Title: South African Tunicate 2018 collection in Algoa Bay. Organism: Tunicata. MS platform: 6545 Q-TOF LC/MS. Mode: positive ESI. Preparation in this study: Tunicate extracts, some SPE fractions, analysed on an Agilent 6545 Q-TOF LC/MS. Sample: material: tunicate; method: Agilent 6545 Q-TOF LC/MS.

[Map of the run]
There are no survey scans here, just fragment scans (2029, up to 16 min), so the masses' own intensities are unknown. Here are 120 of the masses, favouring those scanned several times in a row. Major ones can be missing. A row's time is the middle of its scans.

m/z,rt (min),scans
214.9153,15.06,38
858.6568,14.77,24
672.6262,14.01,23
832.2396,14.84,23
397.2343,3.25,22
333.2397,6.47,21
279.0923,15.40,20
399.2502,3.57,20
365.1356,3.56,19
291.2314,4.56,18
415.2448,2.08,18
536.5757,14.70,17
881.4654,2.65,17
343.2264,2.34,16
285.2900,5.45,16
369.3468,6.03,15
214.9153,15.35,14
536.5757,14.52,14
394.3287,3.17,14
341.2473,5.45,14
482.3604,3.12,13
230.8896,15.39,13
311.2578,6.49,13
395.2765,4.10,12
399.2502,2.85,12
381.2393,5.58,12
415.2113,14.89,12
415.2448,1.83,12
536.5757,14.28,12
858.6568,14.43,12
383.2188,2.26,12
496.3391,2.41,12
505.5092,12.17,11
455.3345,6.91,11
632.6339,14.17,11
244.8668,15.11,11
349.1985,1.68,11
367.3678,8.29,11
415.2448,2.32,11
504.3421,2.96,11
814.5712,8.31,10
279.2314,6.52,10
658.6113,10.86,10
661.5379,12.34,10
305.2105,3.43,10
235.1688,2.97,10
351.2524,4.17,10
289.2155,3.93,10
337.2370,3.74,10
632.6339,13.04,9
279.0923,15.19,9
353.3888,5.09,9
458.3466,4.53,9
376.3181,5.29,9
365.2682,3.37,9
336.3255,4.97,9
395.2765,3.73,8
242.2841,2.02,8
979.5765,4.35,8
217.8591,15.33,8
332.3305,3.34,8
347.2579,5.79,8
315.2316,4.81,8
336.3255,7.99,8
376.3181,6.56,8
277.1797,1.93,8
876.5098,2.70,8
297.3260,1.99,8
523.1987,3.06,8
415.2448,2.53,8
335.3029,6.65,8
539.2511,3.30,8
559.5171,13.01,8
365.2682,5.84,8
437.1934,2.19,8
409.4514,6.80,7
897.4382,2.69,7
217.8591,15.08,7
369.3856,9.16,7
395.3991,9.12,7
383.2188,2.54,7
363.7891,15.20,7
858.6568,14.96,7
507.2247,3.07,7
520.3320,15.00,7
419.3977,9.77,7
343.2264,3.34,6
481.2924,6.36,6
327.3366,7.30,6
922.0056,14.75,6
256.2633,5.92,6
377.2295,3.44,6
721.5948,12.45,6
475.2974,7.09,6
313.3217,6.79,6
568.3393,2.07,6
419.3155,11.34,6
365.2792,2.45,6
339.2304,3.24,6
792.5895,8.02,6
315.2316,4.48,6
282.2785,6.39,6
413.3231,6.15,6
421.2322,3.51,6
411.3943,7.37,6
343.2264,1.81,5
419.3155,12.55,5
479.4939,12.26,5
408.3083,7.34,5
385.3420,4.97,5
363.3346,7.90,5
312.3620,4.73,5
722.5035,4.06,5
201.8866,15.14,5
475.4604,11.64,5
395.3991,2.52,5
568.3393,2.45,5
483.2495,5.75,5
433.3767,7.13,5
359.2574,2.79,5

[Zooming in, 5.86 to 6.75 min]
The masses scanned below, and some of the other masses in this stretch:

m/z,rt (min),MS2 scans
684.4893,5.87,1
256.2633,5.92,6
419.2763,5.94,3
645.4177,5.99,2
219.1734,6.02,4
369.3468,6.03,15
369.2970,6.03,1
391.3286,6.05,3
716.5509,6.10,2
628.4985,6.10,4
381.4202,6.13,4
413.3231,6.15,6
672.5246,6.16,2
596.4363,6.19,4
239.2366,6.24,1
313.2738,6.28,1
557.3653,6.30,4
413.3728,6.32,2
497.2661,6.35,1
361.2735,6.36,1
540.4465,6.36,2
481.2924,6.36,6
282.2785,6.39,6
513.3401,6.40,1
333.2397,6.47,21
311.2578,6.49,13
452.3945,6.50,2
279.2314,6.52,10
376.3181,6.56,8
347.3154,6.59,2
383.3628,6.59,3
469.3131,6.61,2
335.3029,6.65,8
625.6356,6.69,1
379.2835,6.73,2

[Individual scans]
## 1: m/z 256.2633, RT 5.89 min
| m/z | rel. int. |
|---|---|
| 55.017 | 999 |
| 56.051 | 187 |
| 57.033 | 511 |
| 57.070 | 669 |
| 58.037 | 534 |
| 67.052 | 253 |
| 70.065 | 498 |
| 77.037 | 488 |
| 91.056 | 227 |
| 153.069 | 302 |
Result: Composition C16H34NO+; not identified further. (p = 0.98).
Peak formulas, by exact mass:
  55.017: C3H3O+
  57.033: C3H5O+
  57.070: C4H9+
  70.065: C4H8N+

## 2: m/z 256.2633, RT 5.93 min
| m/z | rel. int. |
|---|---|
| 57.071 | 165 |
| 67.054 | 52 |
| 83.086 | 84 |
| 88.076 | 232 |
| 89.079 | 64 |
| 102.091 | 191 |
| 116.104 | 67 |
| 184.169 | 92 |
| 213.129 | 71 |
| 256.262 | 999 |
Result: Ion C16H34NO+, likely [M+H]+ of C16H33NO; structure open. (p = 0.92).
Peak formulas, by exact mass:
  57.071: C4H9+
  67.054: C5H7+
  88.076: C4H10NO+
  102.091: C5H12NO+
  184.169: C11H22NO+ (loss of C5H12)
  256.262: precursor

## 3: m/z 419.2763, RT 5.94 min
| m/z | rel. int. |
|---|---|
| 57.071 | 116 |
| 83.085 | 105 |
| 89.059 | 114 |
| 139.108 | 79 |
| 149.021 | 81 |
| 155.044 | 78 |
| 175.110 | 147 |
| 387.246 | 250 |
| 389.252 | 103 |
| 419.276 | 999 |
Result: Low-mass fragments fit 155.044 C6H7N2O3+, 89.059 C4H9O2+, 83.085 C6H11+. Commonly read as 89.059 (polyethylene glycol unit), though other structures fit. No confident formula. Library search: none.

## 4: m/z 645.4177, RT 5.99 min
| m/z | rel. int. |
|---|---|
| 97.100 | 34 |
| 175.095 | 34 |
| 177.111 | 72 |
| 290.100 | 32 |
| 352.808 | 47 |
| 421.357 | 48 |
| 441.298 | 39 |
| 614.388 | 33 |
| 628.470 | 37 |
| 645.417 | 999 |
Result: Best ion formula, uncertain: C32H62NaO11+. Another ion of the same compound would help confirm this.

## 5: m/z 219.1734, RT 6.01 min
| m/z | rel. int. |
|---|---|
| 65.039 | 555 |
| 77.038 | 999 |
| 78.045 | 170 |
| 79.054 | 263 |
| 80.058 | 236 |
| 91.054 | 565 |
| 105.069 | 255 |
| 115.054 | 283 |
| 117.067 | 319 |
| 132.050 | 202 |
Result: Composition C15H23O+; not identified further. (p = 0.99).
Peak formulas, by exact mass:
  65.039: C5H5+
  77.038: C6H5+
  78.045: C6H6+•
  79.054: C6H7+
  91.054: C7H7+
  105.069: C8H9+
  115.054: C9H7+

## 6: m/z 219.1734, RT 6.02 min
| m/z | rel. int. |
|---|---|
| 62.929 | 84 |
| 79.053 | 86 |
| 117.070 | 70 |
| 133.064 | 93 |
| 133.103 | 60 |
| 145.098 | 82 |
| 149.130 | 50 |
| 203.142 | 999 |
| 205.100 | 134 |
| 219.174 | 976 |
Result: Best ion formula, uncertain: C15H23O+. This scan alone may not settle the call. (p = 0.89).
Peak formulas, by exact mass:
  79.053: C6H7+
  117.070: C9H9+
  133.064: C9H9O+ (loss of C6H14)
  203.142: C14H19O+ (loss of CH4)
  219.174: precursor

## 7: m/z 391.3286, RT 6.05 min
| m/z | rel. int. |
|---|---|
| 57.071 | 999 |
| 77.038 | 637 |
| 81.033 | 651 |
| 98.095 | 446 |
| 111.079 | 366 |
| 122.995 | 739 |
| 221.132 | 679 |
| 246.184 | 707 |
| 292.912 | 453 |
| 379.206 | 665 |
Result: Low-mass fragments fit 81.033 C5H5O+, 77.038 C6H5+. No confident formula. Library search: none.

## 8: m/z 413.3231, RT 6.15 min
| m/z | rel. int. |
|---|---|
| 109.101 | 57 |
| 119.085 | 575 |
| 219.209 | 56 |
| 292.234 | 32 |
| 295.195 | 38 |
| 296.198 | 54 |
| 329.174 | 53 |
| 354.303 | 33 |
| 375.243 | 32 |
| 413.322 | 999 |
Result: Low-mass fragments fit 119.085 C9H11+, 109.101 C8H13+. No confident formula. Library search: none.

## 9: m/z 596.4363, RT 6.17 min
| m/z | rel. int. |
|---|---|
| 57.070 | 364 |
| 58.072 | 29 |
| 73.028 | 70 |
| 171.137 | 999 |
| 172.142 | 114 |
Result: Ion C30H62NO10+, likely [M+NH4]+ of C30H58O10; structure open. (p = 0.95).
Peak formulas, by exact mass:
  57.070: C4H9+
  73.028: C3H5O2+
  171.137: C10H19O2+
Possible structures for C30H58O10 [M+NH4]+ (probability):
  CCCCC(CC)C(=O)OCCOCCOCCOCCOCCOCCOCCOC(=O)C(CC)CCCC 0.31
  something else 0.69

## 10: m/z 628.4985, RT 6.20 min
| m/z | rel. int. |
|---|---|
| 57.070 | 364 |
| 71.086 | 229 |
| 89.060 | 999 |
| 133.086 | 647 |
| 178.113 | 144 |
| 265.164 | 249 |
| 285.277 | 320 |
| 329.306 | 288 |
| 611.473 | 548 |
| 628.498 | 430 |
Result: Composition C32H70NO10+; not identified further. (p = 0.98). Likely class: Organooxygen compounds.
Peak formulas, by exact mass:
  57.070: C4H9+
  71.086: C5H11+
  89.060: C4H9O2+
  133.086: C6H13O3+
  265.164: C12H25O6+
  285.277: C18H37O2+
  329.306: C23H39N+•
  611.473: C32H67O10+ (loss of NH3)
  628.498: precursor

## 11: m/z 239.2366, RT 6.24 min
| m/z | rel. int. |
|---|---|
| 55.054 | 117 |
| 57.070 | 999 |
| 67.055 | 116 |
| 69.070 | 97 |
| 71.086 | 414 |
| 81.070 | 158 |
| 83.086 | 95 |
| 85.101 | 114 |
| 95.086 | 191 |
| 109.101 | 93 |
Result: Composition C16H31O+; not identified further. (p = 1.00).
Peak formulas, by exact mass:
  55.054: C4H7+
  57.070: C4H9+
  69.070: C5H9+
  71.086: C5H11+
  81.070: C6H9+
  83.086: C6H11+
  85.101: C6H13+
  95.086: C7H11+
  109.101: C8H13+

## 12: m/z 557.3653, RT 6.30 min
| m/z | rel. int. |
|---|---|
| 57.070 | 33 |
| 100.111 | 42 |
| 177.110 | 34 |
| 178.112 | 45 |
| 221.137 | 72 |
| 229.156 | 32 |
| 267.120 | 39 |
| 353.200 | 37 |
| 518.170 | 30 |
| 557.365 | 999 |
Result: Best ion formula, uncertain: C28H54NaO9+. Another ion of the same compound would help confirm this.

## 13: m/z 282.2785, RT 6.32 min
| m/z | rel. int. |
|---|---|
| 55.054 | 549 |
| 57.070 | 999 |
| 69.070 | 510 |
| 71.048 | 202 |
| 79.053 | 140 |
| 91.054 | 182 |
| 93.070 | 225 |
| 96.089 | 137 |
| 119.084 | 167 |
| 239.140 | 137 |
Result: Composition C18H36NO+; not identified further. (p = 1.00).
Peak formulas, by exact mass:
  55.054: C4H7+
  57.070: C4H9+
  69.070: C5H9+
  91.054: C7H7+
  93.070: C7H9+

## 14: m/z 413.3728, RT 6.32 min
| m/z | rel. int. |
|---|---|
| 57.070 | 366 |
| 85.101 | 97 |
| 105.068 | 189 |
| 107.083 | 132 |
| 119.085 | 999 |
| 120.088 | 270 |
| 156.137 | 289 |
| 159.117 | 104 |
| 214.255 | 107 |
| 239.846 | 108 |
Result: Tentative formulas, best first: C24H49N2O3+, score 0.54. If right, neutral C24H48N2O3, [M+H]+. If C24H49N2O3+: assigned product ions: 159.117 C12H15+, 156.137 C9H18NO+, 119.085 C9H11+, 105.068 C8H9+, 85.101 C6H13+, 57.070 C4H9+. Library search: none.

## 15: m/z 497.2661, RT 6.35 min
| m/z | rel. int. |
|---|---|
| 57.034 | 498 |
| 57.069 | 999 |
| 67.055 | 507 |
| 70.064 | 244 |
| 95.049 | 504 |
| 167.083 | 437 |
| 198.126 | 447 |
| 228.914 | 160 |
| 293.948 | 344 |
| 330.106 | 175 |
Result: Low-mass fragments fit 95.049 C6H7O+, 70.064 C4H8N+, 57.069 C4H9+, 57.034 C3H5O+. Commonly read as 70.064 (proline immonium), though other structures fit. No confident formula. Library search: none.

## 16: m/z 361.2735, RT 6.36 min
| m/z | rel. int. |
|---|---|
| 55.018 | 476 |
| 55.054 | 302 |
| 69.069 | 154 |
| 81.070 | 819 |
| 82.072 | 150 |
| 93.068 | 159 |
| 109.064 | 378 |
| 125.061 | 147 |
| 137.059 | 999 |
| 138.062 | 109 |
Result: Composition C23H37O3+; not identified further. (p = 0.94).
Peak formulas, by exact mass:
  55.018: C3H3O+
  55.054: C4H7+
  69.069: C5H9+
  81.070: C6H9+
  109.064: C7H9O+
  137.059: C8H9O2+
Possible structures for C23H36O3 [M+H]+ (probability):
  COC1=CC(O)C(CC=C(C)CCC=C(C)CCC=C(C)C)C(C)C1=O 0.13
  Cc1cc(O)c(CCC(C)CCC2(C)C(C)CCC(=O)C2C)c(O)c1C 0.04
  something else 0.83

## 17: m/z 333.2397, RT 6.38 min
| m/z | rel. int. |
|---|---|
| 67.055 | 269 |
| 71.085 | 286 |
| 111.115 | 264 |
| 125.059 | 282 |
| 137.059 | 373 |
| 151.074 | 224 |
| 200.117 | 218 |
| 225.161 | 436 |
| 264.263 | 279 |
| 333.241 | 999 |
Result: Low-mass fragments fit 71.085 C5H11+, 67.055 C5H7+. No confident formula. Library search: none.

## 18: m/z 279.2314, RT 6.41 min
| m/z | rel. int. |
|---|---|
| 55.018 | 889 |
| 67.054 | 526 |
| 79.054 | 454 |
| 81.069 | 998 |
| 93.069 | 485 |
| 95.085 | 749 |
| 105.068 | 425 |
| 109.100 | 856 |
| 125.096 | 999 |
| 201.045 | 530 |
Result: Composition C18H31O2+; not identified further. (p = 1.00).
Peak formulas, by exact mass:
  55.018: C3H3O+
  67.054: C5H7+
  79.054: C6H7+
  81.069: C6H9+
  93.069: C7H9+
  95.085: C7H11+
  125.096: C8H13O+

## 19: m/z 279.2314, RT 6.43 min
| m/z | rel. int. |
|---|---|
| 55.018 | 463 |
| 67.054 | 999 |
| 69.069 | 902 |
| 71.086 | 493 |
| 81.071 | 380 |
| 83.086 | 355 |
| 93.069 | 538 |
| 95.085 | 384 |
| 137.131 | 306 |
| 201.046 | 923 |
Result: Composition C18H31O2+; not identified further. (p = 0.99).
Peak formulas, by exact mass:
  55.018: C3H3O+
  67.054: C5H7+
  69.069: C5H9+
  71.086: C5H11+
  83.086: C6H11+
  93.069: C7H9+
  95.085: C7H11+

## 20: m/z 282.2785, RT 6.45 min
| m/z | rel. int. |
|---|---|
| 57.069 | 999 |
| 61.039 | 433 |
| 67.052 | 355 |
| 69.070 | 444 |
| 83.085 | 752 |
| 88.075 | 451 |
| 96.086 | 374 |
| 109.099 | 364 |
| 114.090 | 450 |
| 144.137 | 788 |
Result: Composition C18H36NO+; not identified further. (p = 0.98).
Peak formulas, by exact mass:
  57.069: C4H9+
  69.070: C5H9+
  83.085: C6H11+
  88.075: C4H10NO+
  114.090: C6H12NO+
  144.137: C8H18NO+

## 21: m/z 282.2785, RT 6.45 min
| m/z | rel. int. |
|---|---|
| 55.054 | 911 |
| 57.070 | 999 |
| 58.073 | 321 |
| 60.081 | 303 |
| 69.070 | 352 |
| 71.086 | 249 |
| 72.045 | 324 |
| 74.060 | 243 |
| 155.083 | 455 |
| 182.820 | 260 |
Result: Composition C18H36NO+; not identified further. (p = 0.99).
Peak formulas, by exact mass:
  55.054: C4H7+
  57.070: C4H9+
  60.081: C3H10N+
  69.070: C5H9+
  71.086: C5H11+
  74.060: C3H8NO+

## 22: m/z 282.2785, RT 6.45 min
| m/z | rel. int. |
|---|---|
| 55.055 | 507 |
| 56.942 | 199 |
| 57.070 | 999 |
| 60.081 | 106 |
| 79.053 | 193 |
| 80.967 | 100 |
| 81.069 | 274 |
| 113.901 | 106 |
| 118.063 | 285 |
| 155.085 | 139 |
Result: Composition C18H36NO+; not identified further. (p = 0.94).
Peak formulas, by exact mass:
  55.055: C4H7+
  57.070: C4H9+
  60.081: C3H10N+

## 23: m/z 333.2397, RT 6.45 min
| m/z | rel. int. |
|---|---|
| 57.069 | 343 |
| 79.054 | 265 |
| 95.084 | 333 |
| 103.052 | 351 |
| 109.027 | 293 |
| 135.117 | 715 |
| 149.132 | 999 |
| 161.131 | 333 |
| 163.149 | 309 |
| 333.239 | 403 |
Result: Composition C19H34NaO3+; not identified further. Another ion of the same compound would help confirm this. (p = 0.96).
Peak formulas, by exact mass:
  57.069: C4H9+
  79.054: C6H7+
  109.027: C6H5O2+
  135.117: C10H15+
  149.132: C11H17+
  161.131: C12H17+
  333.239: precursor

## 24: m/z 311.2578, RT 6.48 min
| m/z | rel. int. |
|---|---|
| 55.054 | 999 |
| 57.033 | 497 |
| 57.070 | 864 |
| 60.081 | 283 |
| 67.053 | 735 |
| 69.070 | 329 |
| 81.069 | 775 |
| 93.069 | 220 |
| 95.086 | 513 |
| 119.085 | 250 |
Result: Composition C19H35O3+; not identified further. (p = 1.00).
Peak formulas, by exact mass:
  55.054: C4H7+
  57.033: C3H5O+
  57.070: C4H9+
  67.053: C5H7+
  69.070: C5H9+
  81.069: C6H9+
  93.069: C7H9+
  95.086: C7H11+
  119.085: C9H11+
Possible structures for C19H34O3 [M+H]+ (probability):
  S-Methoprene, COC(C)(C)CCCC(C)CC=CC(C)=CC(=O)OC(C)C 0.14
  something else 0.86

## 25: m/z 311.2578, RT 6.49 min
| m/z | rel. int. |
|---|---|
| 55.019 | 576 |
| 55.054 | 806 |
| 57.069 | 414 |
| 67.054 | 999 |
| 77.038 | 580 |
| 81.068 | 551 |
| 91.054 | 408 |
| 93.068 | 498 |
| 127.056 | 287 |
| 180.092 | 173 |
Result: Composition C19H35O3+; not identified further. (p = 1.00).
Peak formulas, by exact mass:
  55.019: C3H3O+
  55.054: C4H7+
  57.069: C4H9+
  67.054: C5H7+
  77.038: C6H5+
  91.054: C7H7+
Possible structures for C19H34O3 [M+H]+ (probability):
  S-Methoprene, COC(C)(C)CCCC(C)CC=CC(C)=CC(=O)OC(C)C 0.24
  2-hydroxyheptadeca-3,16-dienyl acetate, C=CCCCCCCCCCCCC=CC(O)COC(C)=O 0.07
  something else 0.69

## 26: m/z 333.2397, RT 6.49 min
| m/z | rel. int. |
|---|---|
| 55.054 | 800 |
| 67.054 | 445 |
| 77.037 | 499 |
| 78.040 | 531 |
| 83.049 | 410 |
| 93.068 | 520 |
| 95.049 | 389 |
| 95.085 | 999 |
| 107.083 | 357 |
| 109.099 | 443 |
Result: Composition C19H34NaO3+; not identified further. Another ion of the same compound would help confirm this. (p = 0.98).
Peak formulas, by exact mass:
  55.054: C4H7+
  67.054: C5H7+
  83.049: C5H7O+
  95.049: C6H7O+
  95.085: C7H11+

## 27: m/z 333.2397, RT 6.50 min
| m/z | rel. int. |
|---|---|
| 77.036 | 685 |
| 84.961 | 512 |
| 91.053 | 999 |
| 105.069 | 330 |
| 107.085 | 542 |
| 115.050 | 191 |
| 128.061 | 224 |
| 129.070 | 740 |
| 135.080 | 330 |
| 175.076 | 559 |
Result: Composition C19H34NaO3+; not identified further. Another ion of the same compound would help confirm this. (p = 0.97).
Peak formulas, by exact mass:
  91.053: C7H7+
  105.069: C8H9+
  107.085: C8H11+
  129.070: C10H9+
  135.080: C9H11O+

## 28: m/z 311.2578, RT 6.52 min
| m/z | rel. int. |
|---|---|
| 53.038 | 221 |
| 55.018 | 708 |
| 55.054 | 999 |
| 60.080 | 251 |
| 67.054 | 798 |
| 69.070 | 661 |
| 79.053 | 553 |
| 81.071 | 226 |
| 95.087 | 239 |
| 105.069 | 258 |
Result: Composition C19H35O3+; not identified further. (p = 0.99).
Peak formulas, by exact mass:
  53.038: C4H5+
  55.018: C3H3O+
  55.054: C4H7+
  67.054: C5H7+
  69.070: C5H9+
  79.053: C6H7+
  105.069: C8H9+

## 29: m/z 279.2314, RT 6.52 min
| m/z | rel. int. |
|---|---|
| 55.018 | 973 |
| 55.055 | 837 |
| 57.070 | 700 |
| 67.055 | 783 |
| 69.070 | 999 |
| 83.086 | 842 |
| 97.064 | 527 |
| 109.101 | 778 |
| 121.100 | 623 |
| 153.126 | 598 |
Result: Composition C18H31O2+; not identified further. (p = 1.00).
Peak formulas, by exact mass:
  55.018: C3H3O+
  57.070: C4H9+
  67.055: C5H7+
  69.070: C5H9+
  83.086: C6H11+
  97.064: C6H9O+
  109.101: C8H13+
  121.100: C9H13+

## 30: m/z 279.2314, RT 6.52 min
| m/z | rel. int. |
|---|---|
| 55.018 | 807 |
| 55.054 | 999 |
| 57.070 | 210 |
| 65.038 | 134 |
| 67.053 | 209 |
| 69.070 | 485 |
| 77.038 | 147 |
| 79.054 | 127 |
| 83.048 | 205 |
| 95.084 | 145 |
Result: Composition C18H31O2+; not identified further. (p = 1.00).
Peak formulas, by exact mass:
  55.018: C3H3O+
  55.054: C4H7+
  57.070: C4H9+
  65.038: C5H5+
  67.053: C5H7+
  69.070: C5H9+
  77.038: C6H5+
  79.054: C6H7+

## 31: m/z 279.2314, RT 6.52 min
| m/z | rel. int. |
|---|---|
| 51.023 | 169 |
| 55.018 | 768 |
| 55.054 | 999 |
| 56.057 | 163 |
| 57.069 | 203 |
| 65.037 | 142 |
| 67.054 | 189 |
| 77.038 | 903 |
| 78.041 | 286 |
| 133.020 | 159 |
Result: Composition C18H31O2+; not identified further. (p = 0.94).
Peak formulas, by exact mass:
  51.023: C4H3+
  55.018: C3H3O+
  55.054: C4H7+
  57.069: C4H9+
  67.054: C5H7+
  77.038: C6H5+

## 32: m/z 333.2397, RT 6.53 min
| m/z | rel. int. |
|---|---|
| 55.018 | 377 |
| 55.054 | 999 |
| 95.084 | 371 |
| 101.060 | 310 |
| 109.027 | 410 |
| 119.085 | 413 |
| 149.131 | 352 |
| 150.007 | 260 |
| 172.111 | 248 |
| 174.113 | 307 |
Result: Composition C19H34NaO3+; not identified further. Another ion of the same compound would help confirm this. (p = 0.97).
Peak formulas, by exact mass:
  55.018: C3H3O+
  55.054: C4H7+
  101.060: C5H9O2+
  119.085: C9H11+
  149.131: C11H17+

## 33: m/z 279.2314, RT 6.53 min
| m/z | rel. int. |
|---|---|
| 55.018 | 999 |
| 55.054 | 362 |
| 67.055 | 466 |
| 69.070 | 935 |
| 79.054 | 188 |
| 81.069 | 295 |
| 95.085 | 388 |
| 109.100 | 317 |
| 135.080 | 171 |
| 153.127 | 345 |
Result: Composition C18H31O2+; not identified further. (p = 1.00).
Peak formulas, by exact mass:
  55.018: C3H3O+
  55.054: C4H7+
  67.055: C5H7+
  69.070: C5H9+
  79.054: C6H7+
  81.069: C6H9+
  95.085: C7H11+
  109.100: C8H13+
  135.080: C9H11O+
  153.127: C10H17O+

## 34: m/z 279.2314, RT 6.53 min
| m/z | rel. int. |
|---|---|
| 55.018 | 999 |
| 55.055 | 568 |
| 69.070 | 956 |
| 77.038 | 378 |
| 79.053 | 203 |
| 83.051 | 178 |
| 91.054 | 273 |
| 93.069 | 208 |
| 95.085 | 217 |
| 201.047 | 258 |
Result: Composition C18H31O2+; not identified further. (p = 1.00).
Peak formulas, by exact mass:
  55.018: C3H3O+
  55.055: C4H7+
  69.070: C5H9+
  77.038: C6H5+
  79.053: C6H7+
  91.054: C7H7+
  93.069: C7H9+
  95.085: C7H11+

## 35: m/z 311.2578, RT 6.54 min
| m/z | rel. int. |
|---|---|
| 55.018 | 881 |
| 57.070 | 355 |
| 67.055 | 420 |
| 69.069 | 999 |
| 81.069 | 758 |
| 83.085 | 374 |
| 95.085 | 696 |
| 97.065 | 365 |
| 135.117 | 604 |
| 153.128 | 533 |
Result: A weak lead: FA 18:2;O methyl ester, C19H34O3, [M+H]+. (p = 0.54).
Peak formulas, by exact mass:
  55.018: C3H3O+
  57.070: C4H9+
  67.055: C5H7+
  69.069: C5H9+
  81.069: C6H9+
  83.085: C6H11+
  95.085: C7H11+
  97.065: C6H9O+
  135.117: C10H15+
  153.128: C10H17O+

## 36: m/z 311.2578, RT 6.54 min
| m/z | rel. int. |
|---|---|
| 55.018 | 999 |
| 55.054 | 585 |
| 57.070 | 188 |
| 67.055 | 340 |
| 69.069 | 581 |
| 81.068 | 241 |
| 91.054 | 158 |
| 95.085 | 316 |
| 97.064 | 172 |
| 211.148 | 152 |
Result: Composition C19H35O3+; not identified further. (p = 0.99).
Peak formulas, by exact mass:
  55.018: C3H3O+
  55.054: C4H7+
  57.070: C4H9+
  69.069: C5H9+
  91.054: C7H7+
  95.085: C7H11+
  97.064: C6H9O+

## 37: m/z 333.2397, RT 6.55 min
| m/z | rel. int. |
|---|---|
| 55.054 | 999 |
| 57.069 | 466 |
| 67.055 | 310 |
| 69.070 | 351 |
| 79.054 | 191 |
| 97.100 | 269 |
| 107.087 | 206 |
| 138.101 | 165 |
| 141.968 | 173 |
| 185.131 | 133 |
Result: Comes out with scan 35, and together they fit one molecule, C19H34O3, as [M+H]+ there and [M+Na]+ here. That would make the ion C19H34NaO3+.
Peak formulas, by exact mass:
  55.054: C4H7+
  57.069: C4H9+
  67.055: C5H7+
  69.070: C5H9+
  79.054: C6H7+
  97.100: C7H13+

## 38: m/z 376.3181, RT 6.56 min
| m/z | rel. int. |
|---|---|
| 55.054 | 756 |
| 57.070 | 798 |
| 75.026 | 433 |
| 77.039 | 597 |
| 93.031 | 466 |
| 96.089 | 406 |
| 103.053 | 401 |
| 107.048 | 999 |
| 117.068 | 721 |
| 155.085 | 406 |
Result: Composition C22H43NNaO2+; not identified further. Another ion of the same compound would help confirm this. (p = 0.90).
Peak formulas, by exact mass:
  55.054: C4H7+
  57.070: C4H9+
  93.031: C4H6NaO+
  103.053: C8H7+
  107.048: C7H7O+

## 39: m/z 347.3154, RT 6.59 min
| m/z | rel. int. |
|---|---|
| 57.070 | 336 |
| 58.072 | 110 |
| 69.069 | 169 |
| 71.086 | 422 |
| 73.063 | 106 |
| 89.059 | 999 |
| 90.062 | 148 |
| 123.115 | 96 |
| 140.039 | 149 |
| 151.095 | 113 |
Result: Ion C20H43O4+, likely [M+H]+ of C20H42O4; structure open. (p = 0.97). Likely class: Organooxygen compounds.
Peak formulas, by exact mass:
  57.070: C4H9+
  69.069: C5H9+
  151.095: C6H15O4+
Possible structures for C20H42O4 [M+H]+ (probability):
  2-[2-(2-tetradecoxyethoxy)ethoxy]ethanol, CCCCCCCCCCCCCCOCCOCCOCCO 0.38
  something else 0.62

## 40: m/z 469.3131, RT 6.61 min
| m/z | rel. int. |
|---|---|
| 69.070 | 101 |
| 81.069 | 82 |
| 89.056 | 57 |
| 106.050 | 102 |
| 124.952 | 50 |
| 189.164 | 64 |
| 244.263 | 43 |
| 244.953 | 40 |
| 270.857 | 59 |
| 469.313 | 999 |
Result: Composition C24H46NaO7+; not identified further. Another ion of the same compound would help confirm this.

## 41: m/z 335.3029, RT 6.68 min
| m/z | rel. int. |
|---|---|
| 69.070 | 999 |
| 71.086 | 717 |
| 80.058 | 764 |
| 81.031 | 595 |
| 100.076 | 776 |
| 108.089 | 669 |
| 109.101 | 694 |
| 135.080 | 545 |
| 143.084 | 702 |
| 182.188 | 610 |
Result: Best ion formula, uncertain: C19H40N2NaO+. Another ion of the same compound would help confirm this. (p = 0.70).
Peak formulas, by exact mass:
  69.070: C5H9+
  71.086: C5H11+
  81.031: C3H6NaO+
  100.076: C5H10NO+
  109.101: C8H13+

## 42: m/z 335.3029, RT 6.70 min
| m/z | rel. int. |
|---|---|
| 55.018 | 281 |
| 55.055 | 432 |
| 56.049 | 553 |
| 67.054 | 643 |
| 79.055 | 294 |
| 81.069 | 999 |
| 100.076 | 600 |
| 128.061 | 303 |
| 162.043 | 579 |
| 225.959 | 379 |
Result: Best ion formula, uncertain: C19H40N2NaO+. Another ion of the same compound would help confirm this. (p = 0.53).
Peak formulas, by exact mass:
  55.018: C3H3O+
  55.055: C4H7+
  56.049: C3H6N+
  67.054: C5H7+
  79.055: C6H7+
  81.069: C6H9+
  100.076: C5H10NO+

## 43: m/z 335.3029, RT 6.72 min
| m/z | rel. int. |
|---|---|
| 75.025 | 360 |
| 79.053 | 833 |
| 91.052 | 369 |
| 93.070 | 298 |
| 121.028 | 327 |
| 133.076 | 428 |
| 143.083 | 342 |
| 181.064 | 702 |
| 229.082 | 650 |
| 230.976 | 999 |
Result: Best ion formula, uncertain: C19H40N2NaO+. Another ion of the same compound would help confirm this.

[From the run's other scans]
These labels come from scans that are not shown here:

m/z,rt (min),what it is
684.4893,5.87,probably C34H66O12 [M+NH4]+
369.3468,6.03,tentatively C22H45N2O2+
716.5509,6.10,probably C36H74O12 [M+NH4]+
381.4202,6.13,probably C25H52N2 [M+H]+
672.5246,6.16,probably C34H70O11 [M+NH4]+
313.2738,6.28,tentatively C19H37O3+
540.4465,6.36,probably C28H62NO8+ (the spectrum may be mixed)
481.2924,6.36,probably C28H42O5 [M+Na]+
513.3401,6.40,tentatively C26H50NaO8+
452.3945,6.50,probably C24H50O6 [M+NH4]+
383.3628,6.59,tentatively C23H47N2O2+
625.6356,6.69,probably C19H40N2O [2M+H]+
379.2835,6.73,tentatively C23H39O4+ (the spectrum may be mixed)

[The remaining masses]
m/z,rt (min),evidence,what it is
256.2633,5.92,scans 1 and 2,probably C16H33NO [M+H]+
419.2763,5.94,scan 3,unassigned
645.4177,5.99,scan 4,tentatively C32H62NaO11+
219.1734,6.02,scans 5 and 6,C15H23O+
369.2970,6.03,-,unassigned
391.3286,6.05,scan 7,unassigned
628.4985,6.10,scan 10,C32H70NO10+
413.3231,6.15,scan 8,unassigned
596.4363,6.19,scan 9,probably C30H58O10 [M+NH4]+
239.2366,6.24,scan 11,C16H31O+
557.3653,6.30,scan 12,tentatively C28H54NaO9+
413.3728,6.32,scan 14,unassigned
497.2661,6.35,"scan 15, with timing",probably [M+K]+ of the molecule that gives 481.2924 (C28H42O5)
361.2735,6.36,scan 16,C23H37O3+
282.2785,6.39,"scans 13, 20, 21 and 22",C18H36NO+
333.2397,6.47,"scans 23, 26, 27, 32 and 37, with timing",probably [M+Na]+ of the molecule that gives 311.2578 (tentatively FA 18:2;O methyl ester)
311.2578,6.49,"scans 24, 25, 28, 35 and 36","tentatively FA 18:2;O methyl ester, C19H34O3 [M+H]+"
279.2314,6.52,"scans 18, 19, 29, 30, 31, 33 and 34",C18H31O2+
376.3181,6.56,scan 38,probably C22H43NNaO2+
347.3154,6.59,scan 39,probably C20H42O4 [M+H]+
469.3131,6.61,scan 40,probably C24H46NaO7+
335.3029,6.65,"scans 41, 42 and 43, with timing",probably [M+Na]+ of the molecule that gives 625.6356 (C19H40N2O)

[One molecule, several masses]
- At 6.36 min, 2 masses probably come from one molecule, C28H42O5: 481.2924 [M+Na]+ and 497.2661 [M+K]+.
- At 6.49 min, 2 masses probably come from one molecule, tentatively FA 18:2;O methyl ester (C19H34O3): 311.2578 [M+H]+ and 333.2397 [M+Na]+.
- At 6.69 min, 2 masses probably come from one molecule, C19H40N2O: 625.6356 [2M+H]+ and 335.3029 [M+Na]+.